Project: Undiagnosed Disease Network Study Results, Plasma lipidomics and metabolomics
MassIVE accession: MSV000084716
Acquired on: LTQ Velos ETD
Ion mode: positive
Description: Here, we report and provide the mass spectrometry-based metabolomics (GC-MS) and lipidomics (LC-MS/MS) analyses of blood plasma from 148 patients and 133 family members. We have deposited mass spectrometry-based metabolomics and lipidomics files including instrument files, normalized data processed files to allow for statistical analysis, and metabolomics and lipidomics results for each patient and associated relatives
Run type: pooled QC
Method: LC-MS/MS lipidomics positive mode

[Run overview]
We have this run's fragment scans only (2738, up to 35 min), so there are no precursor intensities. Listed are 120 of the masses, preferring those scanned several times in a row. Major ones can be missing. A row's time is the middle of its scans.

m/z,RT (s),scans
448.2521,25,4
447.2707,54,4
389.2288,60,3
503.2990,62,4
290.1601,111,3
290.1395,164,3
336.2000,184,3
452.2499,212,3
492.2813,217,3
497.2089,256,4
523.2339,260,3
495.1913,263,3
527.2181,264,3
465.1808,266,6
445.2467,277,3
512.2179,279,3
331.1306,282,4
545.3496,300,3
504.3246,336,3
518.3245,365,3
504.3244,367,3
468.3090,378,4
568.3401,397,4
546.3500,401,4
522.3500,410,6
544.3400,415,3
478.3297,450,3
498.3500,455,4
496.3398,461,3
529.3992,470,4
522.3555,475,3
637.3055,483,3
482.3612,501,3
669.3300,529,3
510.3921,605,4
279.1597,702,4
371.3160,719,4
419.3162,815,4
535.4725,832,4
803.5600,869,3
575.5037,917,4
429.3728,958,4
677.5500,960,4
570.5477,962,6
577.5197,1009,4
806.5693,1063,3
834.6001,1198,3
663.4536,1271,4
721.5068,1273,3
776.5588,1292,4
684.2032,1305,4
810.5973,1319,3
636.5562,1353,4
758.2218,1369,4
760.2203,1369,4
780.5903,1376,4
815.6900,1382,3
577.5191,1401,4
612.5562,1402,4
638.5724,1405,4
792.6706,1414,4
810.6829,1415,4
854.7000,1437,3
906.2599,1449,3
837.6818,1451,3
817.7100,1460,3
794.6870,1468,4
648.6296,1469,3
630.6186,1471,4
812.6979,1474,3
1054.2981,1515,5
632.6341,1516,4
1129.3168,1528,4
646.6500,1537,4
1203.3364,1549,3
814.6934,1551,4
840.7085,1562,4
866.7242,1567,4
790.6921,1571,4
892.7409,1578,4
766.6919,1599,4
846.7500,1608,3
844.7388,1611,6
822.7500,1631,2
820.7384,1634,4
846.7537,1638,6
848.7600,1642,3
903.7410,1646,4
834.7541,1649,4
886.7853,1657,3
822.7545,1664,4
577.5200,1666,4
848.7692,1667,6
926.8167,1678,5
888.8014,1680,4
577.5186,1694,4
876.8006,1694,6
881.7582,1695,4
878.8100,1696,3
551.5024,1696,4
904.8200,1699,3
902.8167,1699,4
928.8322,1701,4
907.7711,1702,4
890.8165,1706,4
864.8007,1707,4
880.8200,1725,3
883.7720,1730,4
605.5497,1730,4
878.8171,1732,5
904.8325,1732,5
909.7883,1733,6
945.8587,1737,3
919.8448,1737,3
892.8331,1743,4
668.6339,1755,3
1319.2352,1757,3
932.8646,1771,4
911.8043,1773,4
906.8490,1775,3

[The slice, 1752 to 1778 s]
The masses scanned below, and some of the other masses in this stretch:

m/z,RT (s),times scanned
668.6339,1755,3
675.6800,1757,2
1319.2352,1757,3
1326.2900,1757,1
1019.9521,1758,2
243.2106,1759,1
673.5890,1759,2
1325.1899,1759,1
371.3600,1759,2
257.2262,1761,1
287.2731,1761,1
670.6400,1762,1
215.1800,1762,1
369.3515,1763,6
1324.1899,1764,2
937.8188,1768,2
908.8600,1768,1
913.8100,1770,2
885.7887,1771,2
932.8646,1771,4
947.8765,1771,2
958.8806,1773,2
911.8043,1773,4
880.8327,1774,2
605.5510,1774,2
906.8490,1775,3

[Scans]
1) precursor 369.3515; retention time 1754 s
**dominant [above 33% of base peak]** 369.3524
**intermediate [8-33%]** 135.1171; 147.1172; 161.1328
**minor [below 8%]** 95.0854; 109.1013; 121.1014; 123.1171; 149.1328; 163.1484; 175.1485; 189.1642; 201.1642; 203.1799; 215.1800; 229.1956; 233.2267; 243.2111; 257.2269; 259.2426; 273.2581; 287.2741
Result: The ion is C27H45+. (p = 1.00).
Peak formulas, by exact mass: 95.0854: C7H11+; 109.1013: C8H13+; 121.1014: C9H13+; 123.1171: C9H15+; 135.1171: C10H15+; 147.1172: C11H15+; 149.1328: C11H17+; 161.1328: C12H17+; 163.1484: C12H19+; 175.1485: C13H19+; 189.1642: C14H21+; 201.1642: C15H21+; 203.1799: C15H23+; 215.1800: C16H23+; 229.1956: C17H25+; 233.2267: C17H29+; 243.2111: C18H27+; 257.2269: C19H29+; 259.2426: C19H31+; 273.2581: C20H33+; 287.2741: C21H35+; 369.3524: precursor

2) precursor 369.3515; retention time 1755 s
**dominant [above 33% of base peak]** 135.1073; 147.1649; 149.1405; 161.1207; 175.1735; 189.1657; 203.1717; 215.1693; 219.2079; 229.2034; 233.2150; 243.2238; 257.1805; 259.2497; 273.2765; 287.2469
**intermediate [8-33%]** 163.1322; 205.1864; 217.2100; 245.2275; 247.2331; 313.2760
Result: Tentative composition C27H45+. A better scan would help confirm this. Some main peaks are unassigned, so the spectrum may be mixed.

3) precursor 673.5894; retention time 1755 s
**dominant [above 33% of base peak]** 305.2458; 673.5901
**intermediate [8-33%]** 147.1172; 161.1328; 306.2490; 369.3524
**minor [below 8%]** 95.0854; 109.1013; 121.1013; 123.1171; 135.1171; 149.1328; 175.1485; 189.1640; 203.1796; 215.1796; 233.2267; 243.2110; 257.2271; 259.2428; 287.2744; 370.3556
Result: Ion C45H78NaO2+, likely [M+Na]+ of C45H78O2; structure open. (p = 0.97).
Peak formulas, by exact mass: 109.1013: C8H13+; 135.1171: C10H15+; 147.1172: C11H15+; 149.1328: C11H17+; 161.1328: C12H17+; 175.1485: C13H19+; 305.2458: C18H34NaO2+; 369.3524: C27H45+; 673.5901: precursor

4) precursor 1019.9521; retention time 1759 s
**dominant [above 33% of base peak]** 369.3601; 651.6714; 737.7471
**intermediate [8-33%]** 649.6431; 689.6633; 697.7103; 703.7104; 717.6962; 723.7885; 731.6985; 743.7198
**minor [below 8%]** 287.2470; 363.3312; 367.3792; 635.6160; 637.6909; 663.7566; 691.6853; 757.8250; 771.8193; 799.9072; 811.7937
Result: Tentative composition C72H123O2+. A better scan would help confirm this. Some main peaks are unassigned, so the spectrum may be mixed.

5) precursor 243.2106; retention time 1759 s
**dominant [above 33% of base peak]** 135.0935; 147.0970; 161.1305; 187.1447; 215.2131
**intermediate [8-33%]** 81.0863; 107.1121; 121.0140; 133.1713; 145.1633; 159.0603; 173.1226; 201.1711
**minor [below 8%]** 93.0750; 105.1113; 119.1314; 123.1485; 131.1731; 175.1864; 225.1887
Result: The ion is C18H27+. A better scan would help confirm this. Some main peaks are unassigned, so the spectrum may be mixed.

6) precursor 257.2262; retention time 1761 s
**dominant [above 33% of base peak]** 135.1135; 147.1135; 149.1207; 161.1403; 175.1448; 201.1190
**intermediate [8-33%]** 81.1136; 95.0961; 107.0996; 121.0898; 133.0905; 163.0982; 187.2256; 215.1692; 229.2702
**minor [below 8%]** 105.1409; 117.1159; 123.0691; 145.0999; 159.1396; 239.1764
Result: The ion is C19H29+. A better scan would help confirm this. Some main peaks are unassigned, so the spectrum may be mixed.

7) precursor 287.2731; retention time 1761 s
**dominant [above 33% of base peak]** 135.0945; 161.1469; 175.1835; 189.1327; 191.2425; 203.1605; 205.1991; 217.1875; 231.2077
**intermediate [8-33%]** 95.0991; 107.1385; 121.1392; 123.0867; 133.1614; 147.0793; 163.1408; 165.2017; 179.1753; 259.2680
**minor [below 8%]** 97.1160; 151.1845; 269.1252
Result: The ion is C21H35+. A better scan would help confirm this. Some main peaks are unassigned, so the spectrum may be mixed.

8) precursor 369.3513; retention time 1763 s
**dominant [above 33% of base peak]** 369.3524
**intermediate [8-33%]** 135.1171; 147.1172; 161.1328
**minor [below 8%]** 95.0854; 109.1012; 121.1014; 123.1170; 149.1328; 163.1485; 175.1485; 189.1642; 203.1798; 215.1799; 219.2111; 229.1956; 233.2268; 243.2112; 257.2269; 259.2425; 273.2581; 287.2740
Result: The ion is C27H45+. (p = 1.00).
Peak formulas, by exact mass: 95.0854: C7H11+; 109.1012: C8H13+; 121.1014: C9H13+; 123.1170: C9H15+; 135.1171: C10H15+; 147.1172: C11H15+; 149.1328: C11H17+; 161.1328: C12H17+; 163.1485: C12H19+; 175.1485: C13H19+; 189.1642: C14H21+; 203.1798: C15H23+; 215.1799: C16H23+; 219.2111: C16H27+; 229.1956: C17H25+; 233.2268: C17H29+; 243.2112: C18H27+; 257.2269: C19H29+; 259.2425: C19H31+; 273.2581: C20H33+; 287.2740: C21H35+; 369.3524: precursor

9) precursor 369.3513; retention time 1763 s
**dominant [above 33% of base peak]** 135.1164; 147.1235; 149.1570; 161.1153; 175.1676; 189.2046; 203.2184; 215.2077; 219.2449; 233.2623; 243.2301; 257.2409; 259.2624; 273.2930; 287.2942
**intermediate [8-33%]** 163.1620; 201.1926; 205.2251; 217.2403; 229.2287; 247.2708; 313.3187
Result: Tentative composition C27H45+. A better scan would help confirm this. Some main peaks are unassigned, so the spectrum may be mixed.

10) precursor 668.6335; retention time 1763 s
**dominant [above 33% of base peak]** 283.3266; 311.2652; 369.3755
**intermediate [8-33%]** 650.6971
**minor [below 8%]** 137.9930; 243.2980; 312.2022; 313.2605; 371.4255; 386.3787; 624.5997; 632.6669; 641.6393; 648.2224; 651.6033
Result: Appears at about the same time as scan 3, and together they fit one molecule, C45H78O2, as [M+Na]+ there and [M+NH4]+ here. That would make the ion C45H82NO2+.

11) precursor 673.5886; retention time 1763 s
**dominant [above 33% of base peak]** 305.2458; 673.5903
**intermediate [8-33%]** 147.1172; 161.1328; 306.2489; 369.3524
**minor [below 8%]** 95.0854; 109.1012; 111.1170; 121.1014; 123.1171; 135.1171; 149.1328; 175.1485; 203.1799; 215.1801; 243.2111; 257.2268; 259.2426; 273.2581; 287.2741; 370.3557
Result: Ion C45H78NaO2+, likely [M+Na]+ of C45H78O2; structure open. (p = 0.97).
Peak formulas, by exact mass: 109.1012: C8H13+; 135.1171: C10H15+; 147.1172: C11H15+; 149.1328: C11H17+; 161.1328: C12H17+; 175.1485: C13H19+; 305.2458: C18H34NaO2+; 369.3524: C27H45+; 673.5903: precursor

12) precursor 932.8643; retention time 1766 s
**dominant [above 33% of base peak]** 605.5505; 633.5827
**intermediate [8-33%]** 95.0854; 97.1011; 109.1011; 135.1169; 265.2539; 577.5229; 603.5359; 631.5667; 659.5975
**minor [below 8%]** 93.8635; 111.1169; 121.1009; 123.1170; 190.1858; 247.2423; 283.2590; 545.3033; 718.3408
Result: [M+NH4]+ of TG 56:2, C59H110O6 (rule-based lipid annotation).
Peak formulas, by exact mass: 95.0854: C7H11+; 97.1011: C7H13+; 109.1011: C8H13+; 111.1169: C8H15+; 121.1009: C9H13+; 123.1170: C9H15+; 135.1169: C10H15+; 247.2423: C18H31+; 265.2539: C18H33O+; 603.5359: C39H71O4+; 605.5505: C39H73O4+; 631.5667: C41H75O4+; 633.5827: C41H77O4+; 659.5975: C43H79O4+

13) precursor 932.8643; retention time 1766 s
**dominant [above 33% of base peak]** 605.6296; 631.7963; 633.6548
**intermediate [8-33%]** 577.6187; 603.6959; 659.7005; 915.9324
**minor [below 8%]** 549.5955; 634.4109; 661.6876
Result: The ion is C59H114NO6+.

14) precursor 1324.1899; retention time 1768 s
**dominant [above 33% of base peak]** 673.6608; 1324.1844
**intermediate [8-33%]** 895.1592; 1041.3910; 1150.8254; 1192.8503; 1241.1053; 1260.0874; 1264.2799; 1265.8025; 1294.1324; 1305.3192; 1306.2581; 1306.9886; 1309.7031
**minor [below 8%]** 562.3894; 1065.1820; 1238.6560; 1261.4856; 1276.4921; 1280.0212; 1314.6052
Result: Tentative composition C90H156NaO4+. This ion alone may not settle the call.

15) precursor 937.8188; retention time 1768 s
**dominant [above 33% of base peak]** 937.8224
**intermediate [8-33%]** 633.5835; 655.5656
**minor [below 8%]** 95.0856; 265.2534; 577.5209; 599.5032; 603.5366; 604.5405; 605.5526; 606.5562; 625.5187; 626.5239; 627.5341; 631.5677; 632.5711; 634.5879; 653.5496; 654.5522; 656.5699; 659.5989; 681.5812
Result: Elutes with scan 12, and the two masses fit one molecule, C59H110O6, as [M+NH4]+ there and [M+Na]+ here. The ion is then C59H110NaO6+.
Peak formulas, by exact mass: 95.0856: C7H11+; 265.2534: C18H33O+; 577.5209: C37H69O4+; 603.5366: C39H71O4+; 605.5526: C39H73O4+; 625.5187: C39H70NaO4+; 631.5677: C41H75O4+; 633.5835: C41H77O4+; 653.5496: C41H74NaO4+; 681.5812: C43H78NaO4+; 937.8224: precursor

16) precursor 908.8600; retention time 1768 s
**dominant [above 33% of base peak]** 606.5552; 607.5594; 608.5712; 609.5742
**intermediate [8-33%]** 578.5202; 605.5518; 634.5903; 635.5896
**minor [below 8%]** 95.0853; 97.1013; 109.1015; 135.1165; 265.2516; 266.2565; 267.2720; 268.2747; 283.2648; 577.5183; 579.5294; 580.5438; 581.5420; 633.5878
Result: Tentative composition C57H112NO6+. What was isolated is the M+2 isotope of that ion.

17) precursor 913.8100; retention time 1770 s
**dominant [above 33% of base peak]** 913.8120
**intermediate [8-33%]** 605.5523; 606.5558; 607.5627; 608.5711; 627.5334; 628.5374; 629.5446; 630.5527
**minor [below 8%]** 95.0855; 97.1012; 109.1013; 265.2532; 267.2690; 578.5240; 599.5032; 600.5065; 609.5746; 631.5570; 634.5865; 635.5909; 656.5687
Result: Tentative composition C57H108NaO6+. What was isolated is the M+2 isotope of that ion.

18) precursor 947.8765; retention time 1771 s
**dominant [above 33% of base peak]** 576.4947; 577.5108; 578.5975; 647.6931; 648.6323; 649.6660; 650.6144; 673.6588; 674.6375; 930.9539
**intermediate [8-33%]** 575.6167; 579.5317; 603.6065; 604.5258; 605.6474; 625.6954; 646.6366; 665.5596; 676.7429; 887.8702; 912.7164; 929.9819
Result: Tentative composition C59H115N2O6+. A better scan would help confirm this.

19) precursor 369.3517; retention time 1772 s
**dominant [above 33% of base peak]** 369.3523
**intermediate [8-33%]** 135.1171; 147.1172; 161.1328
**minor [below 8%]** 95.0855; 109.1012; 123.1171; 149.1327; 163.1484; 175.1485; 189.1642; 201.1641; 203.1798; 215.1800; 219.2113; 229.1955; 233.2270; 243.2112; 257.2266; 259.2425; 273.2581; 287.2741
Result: The ion is C27H45+. (p = 1.00).
Peak formulas, by exact mass: 95.0855: C7H11+; 109.1012: C8H13+; 123.1171: C9H15+; 135.1171: C10H15+; 147.1172: C11H15+; 149.1327: C11H17+; 161.1328: C12H17+; 163.1484: C12H19+; 175.1485: C13H19+; 189.1642: C14H21+; 201.1641: C15H21+; 203.1798: C15H23+; 215.1800: C16H23+; 219.2113: C16H27+; 229.1955: C17H25+; 233.2270: C17H29+; 243.2112: C18H27+; 257.2266: C19H29+; 259.2425: C19H31+; 273.2581: C20H33+; 287.2741: C21H35+; 369.3523: precursor

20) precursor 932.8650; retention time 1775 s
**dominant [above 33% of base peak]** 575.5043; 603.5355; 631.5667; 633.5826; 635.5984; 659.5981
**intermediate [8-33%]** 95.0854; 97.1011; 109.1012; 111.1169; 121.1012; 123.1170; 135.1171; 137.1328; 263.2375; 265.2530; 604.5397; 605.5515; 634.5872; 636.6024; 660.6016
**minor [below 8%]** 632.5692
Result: Lipid: TG 56:2 (C59H110O6, [M+NH4]+). Sum composition; the individual chains are not resolved.
Peak formulas, by exact mass: 95.0854: C7H11+; 97.1011: C7H13+; 109.1012: C8H13+; 111.1169: C8H15+; 121.1012: C9H13+; 123.1170: C9H15+; 135.1171: C10H15+; 137.1328: C10H17+; 263.2375: C18H31O+; 265.2530: C18H33O+; 575.5043: C37H67O4+; 603.5355: C39H71O4+; 605.5515: C39H73O4+; 631.5667: C41H75O4+; 633.5826: C41H77O4+; 635.5984: C41H79O4+; 659.5981: C43H79O4+

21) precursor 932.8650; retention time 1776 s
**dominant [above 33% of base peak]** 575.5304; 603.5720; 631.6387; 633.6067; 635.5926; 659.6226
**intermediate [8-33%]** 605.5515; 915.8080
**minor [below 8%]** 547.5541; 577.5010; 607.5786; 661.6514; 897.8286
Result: The ion is C59H114NO6+. (p = 0.95).
Peak formulas, by exact mass: 575.5304: C37H69NO3+•; 603.5720: C40H75O3+; 605.5515: C39H73O4+; 631.6387: C43H83O2+; 661.6514: C44H85O3+

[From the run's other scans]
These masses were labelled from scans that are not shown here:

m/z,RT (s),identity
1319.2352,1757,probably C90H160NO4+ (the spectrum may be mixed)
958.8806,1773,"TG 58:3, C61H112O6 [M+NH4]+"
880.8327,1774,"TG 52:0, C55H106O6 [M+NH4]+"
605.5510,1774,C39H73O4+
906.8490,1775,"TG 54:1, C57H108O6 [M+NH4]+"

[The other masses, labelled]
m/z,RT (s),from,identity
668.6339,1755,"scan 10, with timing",probably [M+NH4]+ of the molecule that gives 673.5890 (C45H78O2)
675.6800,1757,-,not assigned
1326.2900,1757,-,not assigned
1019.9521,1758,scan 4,tentatively C72H123O2+ (the spectrum may be mixed)
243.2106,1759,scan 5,probably C18H27+ (the spectrum may be mixed)
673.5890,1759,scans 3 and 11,probably C45H78O2 [M+Na]+
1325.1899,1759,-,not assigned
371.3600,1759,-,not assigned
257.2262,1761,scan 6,probably C19H29+ (the spectrum may be mixed)
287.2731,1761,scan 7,probably C21H35+ (the spectrum may be mixed)
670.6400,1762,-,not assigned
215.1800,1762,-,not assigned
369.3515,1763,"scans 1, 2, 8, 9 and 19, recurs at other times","C27H45+ (perhaps background, or a peak's tail)"
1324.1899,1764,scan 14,tentatively C90H156NaO4+
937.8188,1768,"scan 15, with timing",probably [M+Na]+ of the molecule that gives 932.8646 (TG 56:2)
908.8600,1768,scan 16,perhaps an isotope peak of C57H112NO6+
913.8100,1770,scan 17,perhaps an isotope peak of C57H108NaO6+
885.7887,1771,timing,probably [M+Na]+ of the molecule that gives 880.8327 (TG 52:0)
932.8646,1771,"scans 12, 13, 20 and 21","TG 56:2, C59H110O6 [M+NH4]+"
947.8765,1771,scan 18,tentatively C59H115N2O6+
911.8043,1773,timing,probably [M+Na]+ of the molecule that gives 906.8490 (TG 54:1)

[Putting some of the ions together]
- At 1759 s, 2 masses probably come from one molecule, C45H78O2: 673.5890 [M+Na]+ and 668.6339 [M+NH4]+.
- At 1771 s, 2 masses probably come from one molecule, TG 56:2 (C59H110O6): 932.8646 [M+NH4]+ and 937.8188 [M+Na]+.
- At 1774 s, 2 masses probably come from one molecule, TG 52:0 (C55H106O6): 880.8327 [M+NH4]+ and 885.7887 [M+Na]+.
- At 1775 s, 2 masses probably come from one molecule, TG 54:1 (C57H108O6): 906.8490 [M+NH4]+ and 911.8043 [M+Na]+.